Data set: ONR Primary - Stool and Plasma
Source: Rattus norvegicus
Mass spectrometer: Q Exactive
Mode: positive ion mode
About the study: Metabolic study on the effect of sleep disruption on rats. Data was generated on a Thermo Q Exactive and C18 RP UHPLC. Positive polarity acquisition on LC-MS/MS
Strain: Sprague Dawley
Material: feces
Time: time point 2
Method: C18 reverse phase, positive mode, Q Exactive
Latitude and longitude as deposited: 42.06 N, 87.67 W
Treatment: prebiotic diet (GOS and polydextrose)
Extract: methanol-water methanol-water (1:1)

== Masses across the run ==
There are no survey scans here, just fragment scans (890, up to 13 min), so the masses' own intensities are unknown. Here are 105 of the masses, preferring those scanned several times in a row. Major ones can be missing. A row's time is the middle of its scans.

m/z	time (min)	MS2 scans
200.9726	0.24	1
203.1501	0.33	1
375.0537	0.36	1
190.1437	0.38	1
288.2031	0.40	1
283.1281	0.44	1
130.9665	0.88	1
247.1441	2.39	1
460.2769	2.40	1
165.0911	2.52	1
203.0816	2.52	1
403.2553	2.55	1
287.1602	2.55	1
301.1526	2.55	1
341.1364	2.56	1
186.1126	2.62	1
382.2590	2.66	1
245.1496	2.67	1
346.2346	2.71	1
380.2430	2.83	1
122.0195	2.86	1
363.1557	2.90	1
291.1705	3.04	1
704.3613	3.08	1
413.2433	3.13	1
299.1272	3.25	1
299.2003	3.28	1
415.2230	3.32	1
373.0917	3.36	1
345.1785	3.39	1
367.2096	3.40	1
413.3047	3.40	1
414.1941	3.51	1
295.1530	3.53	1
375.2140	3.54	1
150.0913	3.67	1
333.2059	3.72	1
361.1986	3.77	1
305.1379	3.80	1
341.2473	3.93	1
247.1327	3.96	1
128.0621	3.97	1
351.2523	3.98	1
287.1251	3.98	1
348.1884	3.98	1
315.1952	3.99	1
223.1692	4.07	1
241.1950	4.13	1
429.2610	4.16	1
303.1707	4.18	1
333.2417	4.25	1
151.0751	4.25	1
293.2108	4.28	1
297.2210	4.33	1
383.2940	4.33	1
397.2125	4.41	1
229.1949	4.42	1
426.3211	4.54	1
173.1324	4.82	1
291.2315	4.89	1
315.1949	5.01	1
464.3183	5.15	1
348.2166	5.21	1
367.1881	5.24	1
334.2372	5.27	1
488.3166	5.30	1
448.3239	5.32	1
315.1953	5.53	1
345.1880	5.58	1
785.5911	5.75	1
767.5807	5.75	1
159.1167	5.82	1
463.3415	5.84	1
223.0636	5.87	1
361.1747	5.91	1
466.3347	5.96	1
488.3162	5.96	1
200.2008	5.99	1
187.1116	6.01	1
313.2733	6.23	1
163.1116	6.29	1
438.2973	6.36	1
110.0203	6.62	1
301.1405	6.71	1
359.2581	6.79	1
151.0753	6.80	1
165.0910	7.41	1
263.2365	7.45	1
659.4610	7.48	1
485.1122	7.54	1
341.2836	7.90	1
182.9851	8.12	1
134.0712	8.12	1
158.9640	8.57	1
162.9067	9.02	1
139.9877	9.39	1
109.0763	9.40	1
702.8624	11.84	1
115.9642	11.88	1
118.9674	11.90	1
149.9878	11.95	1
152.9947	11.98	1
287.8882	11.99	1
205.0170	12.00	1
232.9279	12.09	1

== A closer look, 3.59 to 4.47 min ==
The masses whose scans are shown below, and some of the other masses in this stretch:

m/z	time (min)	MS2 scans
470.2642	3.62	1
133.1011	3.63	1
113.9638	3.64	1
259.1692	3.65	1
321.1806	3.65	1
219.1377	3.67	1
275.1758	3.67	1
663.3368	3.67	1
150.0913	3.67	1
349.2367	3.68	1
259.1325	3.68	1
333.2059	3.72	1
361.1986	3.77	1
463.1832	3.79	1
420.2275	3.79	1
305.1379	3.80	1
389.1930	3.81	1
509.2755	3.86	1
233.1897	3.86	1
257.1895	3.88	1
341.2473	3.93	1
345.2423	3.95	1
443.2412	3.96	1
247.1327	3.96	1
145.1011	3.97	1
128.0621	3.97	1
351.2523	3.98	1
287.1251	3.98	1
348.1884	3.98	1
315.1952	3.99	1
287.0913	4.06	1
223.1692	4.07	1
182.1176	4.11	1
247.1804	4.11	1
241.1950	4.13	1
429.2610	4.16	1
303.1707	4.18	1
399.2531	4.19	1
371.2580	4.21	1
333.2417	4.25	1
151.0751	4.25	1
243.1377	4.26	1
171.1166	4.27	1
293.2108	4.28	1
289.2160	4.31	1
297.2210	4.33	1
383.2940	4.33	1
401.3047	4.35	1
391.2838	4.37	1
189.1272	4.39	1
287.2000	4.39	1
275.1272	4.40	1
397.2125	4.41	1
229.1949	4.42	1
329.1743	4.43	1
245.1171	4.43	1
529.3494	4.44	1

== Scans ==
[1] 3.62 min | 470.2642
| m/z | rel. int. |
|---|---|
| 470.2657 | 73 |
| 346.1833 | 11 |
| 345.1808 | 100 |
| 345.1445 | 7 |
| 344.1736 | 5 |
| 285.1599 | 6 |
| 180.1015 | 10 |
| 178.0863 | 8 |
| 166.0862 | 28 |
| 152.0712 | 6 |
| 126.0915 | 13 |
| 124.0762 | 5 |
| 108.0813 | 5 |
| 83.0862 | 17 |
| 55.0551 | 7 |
Tentative composition C26H36N3O5+. May be an in-source fragment. Estimated probability 0.88.
Peaks:
  55.0551 C4H7+
  83.0862 C6H11+
  108.0813 C7H10N+
  124.0762 C7H10NO+
  126.0915 C7H12NO+
  152.0712 C8H10NO2+
  166.0862 C9H12NO2+
  178.0863 C10H12NO2+
  180.1015 C10H14NO2+
  285.1599 C17H21N2O2+
  345.1445 C18H21N2O5+
  345.1808 C19H25N2O4+
  470.2657 C26H36N3O5+ (precursor)

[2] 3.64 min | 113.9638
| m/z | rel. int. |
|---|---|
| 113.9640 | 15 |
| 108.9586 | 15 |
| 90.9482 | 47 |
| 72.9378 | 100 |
Probably not a sample metabolite as such: iron adduct ion, FeC2H4NO+. Estimated probability 0.97.

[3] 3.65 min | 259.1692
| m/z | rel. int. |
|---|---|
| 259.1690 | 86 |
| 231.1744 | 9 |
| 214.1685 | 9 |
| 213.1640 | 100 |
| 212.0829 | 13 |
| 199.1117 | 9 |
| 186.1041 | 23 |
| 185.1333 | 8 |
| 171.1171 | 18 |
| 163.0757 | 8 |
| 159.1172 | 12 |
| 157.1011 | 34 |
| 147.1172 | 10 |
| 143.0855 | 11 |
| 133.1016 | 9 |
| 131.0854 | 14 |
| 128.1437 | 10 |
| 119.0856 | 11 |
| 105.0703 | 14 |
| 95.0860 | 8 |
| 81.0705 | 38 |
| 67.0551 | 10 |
Ion C17H23O2+, likely [M+H]+ of C17H22O2; structure open. Estimated probability 0.71.
Peaks:
  67.0551 C5H7+
  81.0705 C6H9+
  95.0860 C7H11+
  105.0703 C8H9+
  119.0856 C9H11+
  131.0854 C10H11+
  133.1016 C10H13+
  143.0855 C11H11+
  147.1172 C11H15+
  157.1011 C12H13+
  159.1172 C12H15+
  163.0757 C10H11O2+
  171.1171 C13H15+
  185.1333 C14H17+
  186.1041 C13H14O+•
  199.1117 C14H15O+
  213.1640 C16H21+
  231.1744 C16H23O+
  259.1690 C17H23O2+ (precursor)
Ranked candidates for C17H22O2 [M+H]+:
  C=C1CCC2C(OC(=O)C23CC3C)C2C(=C)CCC12: 13%
  C=C1CCC2C(=CCC)C(=O)OC2C2C(=C)CCC12: 4%
  none of these: 83%

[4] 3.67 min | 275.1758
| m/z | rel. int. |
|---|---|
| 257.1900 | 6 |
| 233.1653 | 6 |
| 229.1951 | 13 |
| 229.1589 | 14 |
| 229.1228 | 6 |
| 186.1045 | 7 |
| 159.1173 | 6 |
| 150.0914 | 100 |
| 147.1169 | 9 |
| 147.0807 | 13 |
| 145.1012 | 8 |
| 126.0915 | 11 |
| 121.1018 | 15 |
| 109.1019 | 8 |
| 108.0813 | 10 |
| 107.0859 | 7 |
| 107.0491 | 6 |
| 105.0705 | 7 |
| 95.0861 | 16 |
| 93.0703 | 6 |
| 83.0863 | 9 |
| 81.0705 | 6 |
Tentative composition C19H24Na+. This ion alone may not settle the call. Much of the strong signal is not assigned to this ion.

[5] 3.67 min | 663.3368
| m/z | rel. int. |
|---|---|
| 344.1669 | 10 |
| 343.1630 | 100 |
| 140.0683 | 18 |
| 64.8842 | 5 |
Ion C34H48N4NaO8+, likely [2M+Na]+ of C17H24N2O4; structure open. This ion alone may not settle the call. Estimated probability 0.85.
Peaks:
  140.0683 C5H11NNaO2+
  343.1630 C17H24N2NaO4+

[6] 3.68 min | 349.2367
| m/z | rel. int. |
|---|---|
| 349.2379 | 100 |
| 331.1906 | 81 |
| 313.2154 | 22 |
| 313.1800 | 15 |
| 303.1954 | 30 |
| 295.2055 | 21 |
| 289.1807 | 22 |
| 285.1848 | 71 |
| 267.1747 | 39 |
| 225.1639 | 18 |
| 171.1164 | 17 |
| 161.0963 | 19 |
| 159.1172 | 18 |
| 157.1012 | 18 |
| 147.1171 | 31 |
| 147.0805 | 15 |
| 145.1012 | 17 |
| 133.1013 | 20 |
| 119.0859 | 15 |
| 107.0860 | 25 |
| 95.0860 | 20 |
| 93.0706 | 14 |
Ion formula C21H33O4+; adduct and structure open. Estimated probability 1.00.
Peaks:
  93.0706 C7H9+
  95.0860 C7H11+
  107.0860 C8H11+
  119.0859 C9H11+
  133.1013 C10H13+
  145.1012 C11H13+
  147.0805 C10H11O+
  147.1171 C11H15+
  157.1012 C12H13+
  159.1172 C12H15+
  161.0963 C11H13O+
  171.1164 C13H15+
  267.1747 C19H23O+
  285.1848 C19H25O2+
  289.1807 C18H25O3+
  295.2055 C21H27O+
  303.1954 C19H27O3+
  349.2379 C21H33O4+ (precursor)

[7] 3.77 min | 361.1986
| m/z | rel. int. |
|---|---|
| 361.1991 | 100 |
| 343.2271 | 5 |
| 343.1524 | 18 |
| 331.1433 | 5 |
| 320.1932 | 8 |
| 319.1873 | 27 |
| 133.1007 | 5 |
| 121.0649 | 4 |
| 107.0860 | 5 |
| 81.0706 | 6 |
Tentative composition C19H30NaO5+. A better scan would help confirm this.

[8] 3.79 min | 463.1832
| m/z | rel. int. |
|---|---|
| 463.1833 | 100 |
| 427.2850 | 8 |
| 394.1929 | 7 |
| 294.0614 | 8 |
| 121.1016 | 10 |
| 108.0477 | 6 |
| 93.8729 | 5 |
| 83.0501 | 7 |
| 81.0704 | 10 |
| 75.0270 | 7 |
Tentative composition C24H28N2NaO6+. A better scan would help confirm this. Estimated probability 0.73.
Peaks:
  81.0704 C6H9+
  83.0501 C5H7O+
  121.1016 C9H13+
  294.0614 C14H11N2NaO4+•
  463.1833 C24H28N2NaO6+ (precursor)

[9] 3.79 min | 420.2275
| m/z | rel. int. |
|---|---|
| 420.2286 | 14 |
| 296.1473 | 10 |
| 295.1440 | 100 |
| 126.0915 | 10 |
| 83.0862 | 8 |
Ion C25H30N3O3+, likely [M+H]+ of C25H29N3O3; structure open. Estimated probability 0.70.
Peaks:
  83.0862 C6H11+
  126.0915 C7H12NO+
  295.1440 C18H19N2O2+
  420.2286 C25H30N3O3+ (precursor)

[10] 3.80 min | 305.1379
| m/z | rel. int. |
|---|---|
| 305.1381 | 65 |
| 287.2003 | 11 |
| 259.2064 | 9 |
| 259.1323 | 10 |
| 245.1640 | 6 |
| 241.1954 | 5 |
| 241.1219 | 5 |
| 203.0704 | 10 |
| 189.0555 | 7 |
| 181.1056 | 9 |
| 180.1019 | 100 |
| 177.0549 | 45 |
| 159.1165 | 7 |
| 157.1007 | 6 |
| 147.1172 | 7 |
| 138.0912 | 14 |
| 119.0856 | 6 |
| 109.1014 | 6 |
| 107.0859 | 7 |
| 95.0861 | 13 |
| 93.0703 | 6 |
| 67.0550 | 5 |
Ion formula C17H21O5+; adduct and structure open. A better scan would help confirm this.

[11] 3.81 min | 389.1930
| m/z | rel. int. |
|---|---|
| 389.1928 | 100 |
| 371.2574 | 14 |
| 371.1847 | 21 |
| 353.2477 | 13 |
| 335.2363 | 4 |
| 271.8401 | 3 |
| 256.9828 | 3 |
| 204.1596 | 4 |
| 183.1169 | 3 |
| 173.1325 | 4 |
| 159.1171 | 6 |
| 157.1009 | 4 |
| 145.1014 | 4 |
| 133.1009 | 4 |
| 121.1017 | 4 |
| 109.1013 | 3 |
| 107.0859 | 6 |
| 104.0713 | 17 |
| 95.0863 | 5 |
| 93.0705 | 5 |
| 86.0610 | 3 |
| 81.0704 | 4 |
Ion C20H30NaO6+, likely [M+Na]+ of C20H30O6; structure open. Estimated probability 0.87.
Peaks:
  81.0704 C6H9+
  93.0705 C7H9+
  95.0863 C7H11+
  107.0859 C8H11+
  109.1013 C8H13+
  121.1017 C9H13+
  133.1009 C10H13+
  145.1014 C11H13+
  157.1009 C12H13+
  159.1171 C12H15+
  173.1325 C13H17+
  183.1169 C14H15+
  371.1847 C20H28NaO5+
  389.1928 C20H30NaO6+ (precursor)

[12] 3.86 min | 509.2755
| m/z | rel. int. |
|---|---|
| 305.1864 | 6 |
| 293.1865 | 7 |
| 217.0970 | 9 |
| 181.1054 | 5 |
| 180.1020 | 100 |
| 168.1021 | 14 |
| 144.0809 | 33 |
By mass alone: 144.0809 C10H10N+. Candidate ion formulas, none certain: C28H37N4O5+, score 0.36.

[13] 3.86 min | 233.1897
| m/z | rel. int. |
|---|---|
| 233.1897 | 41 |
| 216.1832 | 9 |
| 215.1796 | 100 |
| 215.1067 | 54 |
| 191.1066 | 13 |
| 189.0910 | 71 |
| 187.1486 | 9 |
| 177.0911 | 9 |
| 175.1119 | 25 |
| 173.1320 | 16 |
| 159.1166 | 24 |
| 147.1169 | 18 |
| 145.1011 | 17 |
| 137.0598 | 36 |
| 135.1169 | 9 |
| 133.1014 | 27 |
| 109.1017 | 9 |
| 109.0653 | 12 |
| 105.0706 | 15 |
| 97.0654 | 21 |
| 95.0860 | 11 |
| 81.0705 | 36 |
Tentative composition C16H25O+. Estimated probability 0.88.
Peaks:
  81.0705 C6H9+
  95.0860 C7H11+
  97.0654 C6H9O+
  105.0706 C8H9+
  109.0653 C7H9O+
  109.1017 C8H13+
  133.1014 C10H13+
  135.1169 C10H15+
  145.1011 C11H13+
  147.1169 C11H15+
  159.1166 C12H15+
  173.1320 C13H17+
  175.1119 C12H15O+
  187.1486 C14H19+
  215.1796 C16H23+
  233.1897 C16H25O+ (precursor)

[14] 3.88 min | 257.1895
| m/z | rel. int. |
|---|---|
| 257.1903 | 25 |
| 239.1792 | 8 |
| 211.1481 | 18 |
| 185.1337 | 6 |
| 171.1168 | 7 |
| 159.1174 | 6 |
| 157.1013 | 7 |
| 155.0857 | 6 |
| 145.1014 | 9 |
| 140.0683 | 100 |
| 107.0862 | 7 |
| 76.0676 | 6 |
Tentative composition C18H25O+. Much of the strong signal is not assigned to this ion.

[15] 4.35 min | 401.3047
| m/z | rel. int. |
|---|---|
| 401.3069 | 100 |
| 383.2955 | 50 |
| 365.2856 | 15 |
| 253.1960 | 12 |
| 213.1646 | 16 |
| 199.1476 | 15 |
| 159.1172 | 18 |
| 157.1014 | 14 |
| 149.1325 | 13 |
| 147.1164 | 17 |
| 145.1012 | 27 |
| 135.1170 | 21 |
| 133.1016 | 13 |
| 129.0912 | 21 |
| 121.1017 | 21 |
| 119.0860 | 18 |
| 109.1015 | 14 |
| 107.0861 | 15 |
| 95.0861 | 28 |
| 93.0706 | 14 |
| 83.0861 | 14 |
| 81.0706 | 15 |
Level 3: related to the [M+H-H2O]+ ion of Deoxycholic acid, CC(CCC(=O)O)C1CCC2C3CCC4CC(O)CCC4(C)C3CC(O)C12C, with +C2H2 (+26.0157 Da). That gives C26H41O3+. The link is tentative.
Peaks:
  81.0706 C6H9+
  83.0861 C6H11+
  93.0706 C7H9+
  95.0861 C7H11+
  107.0861 C8H11+
  109.1015 C8H13+
  119.0860 C9H11+
  121.1017 C9H13+
  133.1016 C10H13+
  135.1170 C10H15+
  145.1012 C11H13+
  147.1164 C11H15+
  149.1325 C11H17+
  157.1014 C12H13+
  159.1172 C12H15+
  199.1476 C15H19+
  213.1646 C16H21+
  365.2856 C26H37O+
  383.2955 C26H39O2+
  401.3069 C26H41O3+ (precursor)

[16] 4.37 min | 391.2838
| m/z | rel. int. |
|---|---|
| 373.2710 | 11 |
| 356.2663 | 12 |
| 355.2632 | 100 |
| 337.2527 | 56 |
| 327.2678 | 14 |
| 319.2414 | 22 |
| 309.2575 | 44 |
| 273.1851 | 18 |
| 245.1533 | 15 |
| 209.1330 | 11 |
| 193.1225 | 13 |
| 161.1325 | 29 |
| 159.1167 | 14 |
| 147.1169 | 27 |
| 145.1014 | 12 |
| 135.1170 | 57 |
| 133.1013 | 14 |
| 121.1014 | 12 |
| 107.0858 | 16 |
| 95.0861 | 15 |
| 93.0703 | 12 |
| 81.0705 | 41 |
Level 2: 12-Ketolithocholic acid | C24H38O4 | [M+H]+ | CC(CCC(=O)O)C1CCC2C3CCC4CC(O)CCC4(C)C3CC(=O)C12C.
Peaks:
  81.0705 C6H9+
  93.0703 C7H9+
  95.0861 C7H11+
  107.0858 C8H11+
  121.1014 C9H13+
  133.1013 C10H13+
  135.1170 C10H15+
  145.1014 C11H13+
  147.1169 C11H15+
  159.1167 C12H15+
  161.1325 C12H17+
  209.1330 C16H17+
  245.1533 C16H21O2+
  309.2575 C23H33+
  327.2678 C23H35O+
  337.2527 C24H33O+
  355.2632 C24H35O2+

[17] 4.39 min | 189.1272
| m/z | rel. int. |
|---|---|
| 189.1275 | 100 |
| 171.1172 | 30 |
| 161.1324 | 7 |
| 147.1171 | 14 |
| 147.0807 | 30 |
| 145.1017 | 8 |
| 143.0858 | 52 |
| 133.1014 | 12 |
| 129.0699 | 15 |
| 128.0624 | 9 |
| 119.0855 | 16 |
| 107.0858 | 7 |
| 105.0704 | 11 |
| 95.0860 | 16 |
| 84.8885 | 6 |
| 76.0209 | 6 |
Ion formula C13H17O+; adduct and structure open. Estimated probability 1.00.
Peaks:
  95.0860 C7H11+
  105.0704 C8H9+
  107.0858 C8H11+
  119.0855 C9H11+
  128.0624 C10H8+•
  129.0699 C10H9+
  133.1014 C10H13+
  143.0858 C11H11+
  145.1017 C11H13+
  147.0807 C10H11O+
  147.1171 C11H15+
  161.1324 C12H17+
  171.1172 C13H15+
  189.1275 C13H17O+ (precursor)

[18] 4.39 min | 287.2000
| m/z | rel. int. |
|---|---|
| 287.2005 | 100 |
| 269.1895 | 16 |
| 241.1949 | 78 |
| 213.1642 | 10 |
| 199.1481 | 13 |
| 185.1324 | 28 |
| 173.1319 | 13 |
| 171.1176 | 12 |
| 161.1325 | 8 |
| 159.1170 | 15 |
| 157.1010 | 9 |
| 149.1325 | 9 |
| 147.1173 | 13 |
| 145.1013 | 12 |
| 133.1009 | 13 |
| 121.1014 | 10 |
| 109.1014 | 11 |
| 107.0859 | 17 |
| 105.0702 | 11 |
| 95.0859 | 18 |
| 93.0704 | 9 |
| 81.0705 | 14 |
Ion formula C19H27O2+; adduct and structure open. Estimated probability 1.00.
Peaks:
  81.0705 C6H9+
  93.0704 C7H9+
  95.0859 C7H11+
  105.0702 C8H9+
  107.0859 C8H11+
  109.1014 C8H13+
  121.1014 C9H13+
  133.1009 C10H13+
  145.1013 C11H13+
  147.1173 C11H15+
  149.1325 C11H17+
  157.1010 C12H13+
  159.1170 C12H15+
  161.1325 C12H17+
  171.1176 C13H15+
  173.1319 C13H17+
  185.1324 C14H17+
  199.1481 C15H19+
  213.1642 C16H21+
  241.1949 C18H25+
  269.1895 C19H25O+
  287.2005 C19H27O2+ (precursor)

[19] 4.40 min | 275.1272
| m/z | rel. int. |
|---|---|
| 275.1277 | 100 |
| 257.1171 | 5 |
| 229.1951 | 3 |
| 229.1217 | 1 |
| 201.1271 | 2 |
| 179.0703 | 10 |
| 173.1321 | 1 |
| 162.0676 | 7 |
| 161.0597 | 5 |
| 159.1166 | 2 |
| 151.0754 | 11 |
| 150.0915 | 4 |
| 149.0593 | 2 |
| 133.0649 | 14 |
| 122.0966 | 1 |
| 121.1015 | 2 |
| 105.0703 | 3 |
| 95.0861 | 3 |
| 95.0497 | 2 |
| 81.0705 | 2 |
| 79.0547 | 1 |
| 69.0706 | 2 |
Ion formula C16H19O4+; adduct and structure open. Estimated probability 1.00.
Peaks:
  69.0706 C5H9+
  79.0547 C6H7+
  81.0705 C6H9+
  95.0497 C6H7O+
  95.0861 C7H11+
  105.0703 C8H9+
  121.1015 C9H13+
  133.0649 C9H9O+
  149.0593 C9H9O2+
  151.0754 C9H11O2+
  159.1166 C12H15+
  161.0597 C10H9O2+
  162.0676 C10H10O2+•
  173.1321 C13H17+
  179.0703 C10H11O3+
  201.1271 C14H17O+
  229.1217 C15H17O2+
  257.1171 C16H17O3+
  275.1277 C16H19O4+ (precursor)

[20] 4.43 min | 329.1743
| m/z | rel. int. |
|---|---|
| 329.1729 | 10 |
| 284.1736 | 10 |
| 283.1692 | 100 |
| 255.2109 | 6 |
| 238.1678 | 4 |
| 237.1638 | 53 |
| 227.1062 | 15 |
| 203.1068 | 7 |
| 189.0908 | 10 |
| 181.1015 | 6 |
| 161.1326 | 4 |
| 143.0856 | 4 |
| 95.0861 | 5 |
Level 3: related to the [M+H]+ ion of Gibberellin A12, C=C1CC23CC1CCC2C1(C)CCCC(C)(C(=O)O)C1C3C(=O)O, with -H4 (-4.0313 Da). Likely C20H24O4, observed as [M+H]+. The link is tentative.
Peaks:
  95.0861 C7H11+
  143.0856 C11H11+
  161.1326 C12H17+
  181.1015 C14H13+
  189.0908 C12H13O2+
  227.1062 C15H15O2+
  237.1638 C18H21+
  283.1692 C19H23O2+
  329.1729 C20H25O4+ (precursor)

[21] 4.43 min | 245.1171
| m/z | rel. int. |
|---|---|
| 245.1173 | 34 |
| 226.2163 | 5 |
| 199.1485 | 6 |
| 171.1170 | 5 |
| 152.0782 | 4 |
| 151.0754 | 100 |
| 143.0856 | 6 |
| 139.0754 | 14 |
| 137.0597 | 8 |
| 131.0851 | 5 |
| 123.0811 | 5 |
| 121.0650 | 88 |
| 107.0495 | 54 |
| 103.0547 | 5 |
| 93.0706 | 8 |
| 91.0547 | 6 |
Ion formula C15H17O3+; adduct and structure open. Estimated probability 1.00.
Peaks:
  91.0547 C7H7+
  93.0706 C7H9+
  103.0547 C8H7+
  107.0495 C7H7O+
  121.0650 C8H9O+
  123.0811 C8H11O+
  131.0851 C10H11+
  137.0597 C8H9O2+
  139.0754 C8H11O2+
  143.0856 C11H11+
  151.0754 C9H11O2+
  171.1170 C13H15+
  245.1173 C15H17O3+ (precursor)

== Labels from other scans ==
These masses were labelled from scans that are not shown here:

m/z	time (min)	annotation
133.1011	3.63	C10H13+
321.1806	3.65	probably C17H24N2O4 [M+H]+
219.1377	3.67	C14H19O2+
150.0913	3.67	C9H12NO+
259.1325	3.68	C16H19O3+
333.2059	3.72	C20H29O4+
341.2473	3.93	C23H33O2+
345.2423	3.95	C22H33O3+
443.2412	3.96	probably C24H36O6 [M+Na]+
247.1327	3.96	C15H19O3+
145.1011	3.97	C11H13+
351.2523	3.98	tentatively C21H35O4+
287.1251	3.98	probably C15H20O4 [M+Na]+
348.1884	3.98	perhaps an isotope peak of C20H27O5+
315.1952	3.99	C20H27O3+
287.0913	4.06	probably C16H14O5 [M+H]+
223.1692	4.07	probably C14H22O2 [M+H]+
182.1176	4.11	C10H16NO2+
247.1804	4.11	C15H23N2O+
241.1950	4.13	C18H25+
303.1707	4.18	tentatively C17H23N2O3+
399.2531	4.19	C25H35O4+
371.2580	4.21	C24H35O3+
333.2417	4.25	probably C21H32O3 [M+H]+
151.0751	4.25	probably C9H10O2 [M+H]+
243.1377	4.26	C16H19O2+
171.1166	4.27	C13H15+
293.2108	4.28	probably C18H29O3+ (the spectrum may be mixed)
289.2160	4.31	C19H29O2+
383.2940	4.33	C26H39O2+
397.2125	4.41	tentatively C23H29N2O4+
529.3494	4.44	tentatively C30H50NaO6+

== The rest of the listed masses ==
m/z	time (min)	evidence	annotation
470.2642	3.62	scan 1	tentatively C26H36N3O5+
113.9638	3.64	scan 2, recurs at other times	probably an iron adduct ion (perhaps background, or a peak's tail)
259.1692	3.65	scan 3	probably C17H22O2 [M+H]+
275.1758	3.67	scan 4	tentatively C19H24Na+ (the spectrum may be mixed)
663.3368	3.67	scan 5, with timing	probably [2M+Na]+ of the molecule that gives 321.1806 (C17H24N2O4)
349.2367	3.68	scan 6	C21H33O4+
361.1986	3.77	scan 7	tentatively C19H30NaO5+
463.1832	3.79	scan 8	tentatively C24H28N2NaO6+
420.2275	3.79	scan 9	probably C25H29N3O3 [M+H]+
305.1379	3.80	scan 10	probably C17H21O5+
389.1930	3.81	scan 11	probably C20H30O6 [M+Na]+
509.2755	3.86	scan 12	unknown
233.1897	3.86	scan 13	tentatively C16H25O+
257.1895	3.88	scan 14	tentatively C18H25O+ (the spectrum may be mixed)
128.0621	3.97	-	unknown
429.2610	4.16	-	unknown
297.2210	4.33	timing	probably [M+H-2H2O]+ of the molecule that gives 333.2417 (C21H32O3)
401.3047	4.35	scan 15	C26H41O3+
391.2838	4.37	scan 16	putatively 12-Ketolithocholic acid, C24H38O4 [M+H]+
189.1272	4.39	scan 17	C13H17O+
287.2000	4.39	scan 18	C19H27O2+
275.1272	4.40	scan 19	C16H19O4+
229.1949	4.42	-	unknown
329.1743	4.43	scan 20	probably C20H24O4 [M+H]+
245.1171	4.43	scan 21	C15H17O3+

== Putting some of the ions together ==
- At 3.65 min, 2 masses probably come from one molecule, C17H24N2O4: 321.1806 [M+H]+ and 663.3368 [2M+Na]+.
- At 4.25 min, 2 masses probably come from one molecule, C21H32O3: 333.2417 [M+H]+ and 297.2210 [M+H-2H2O]+.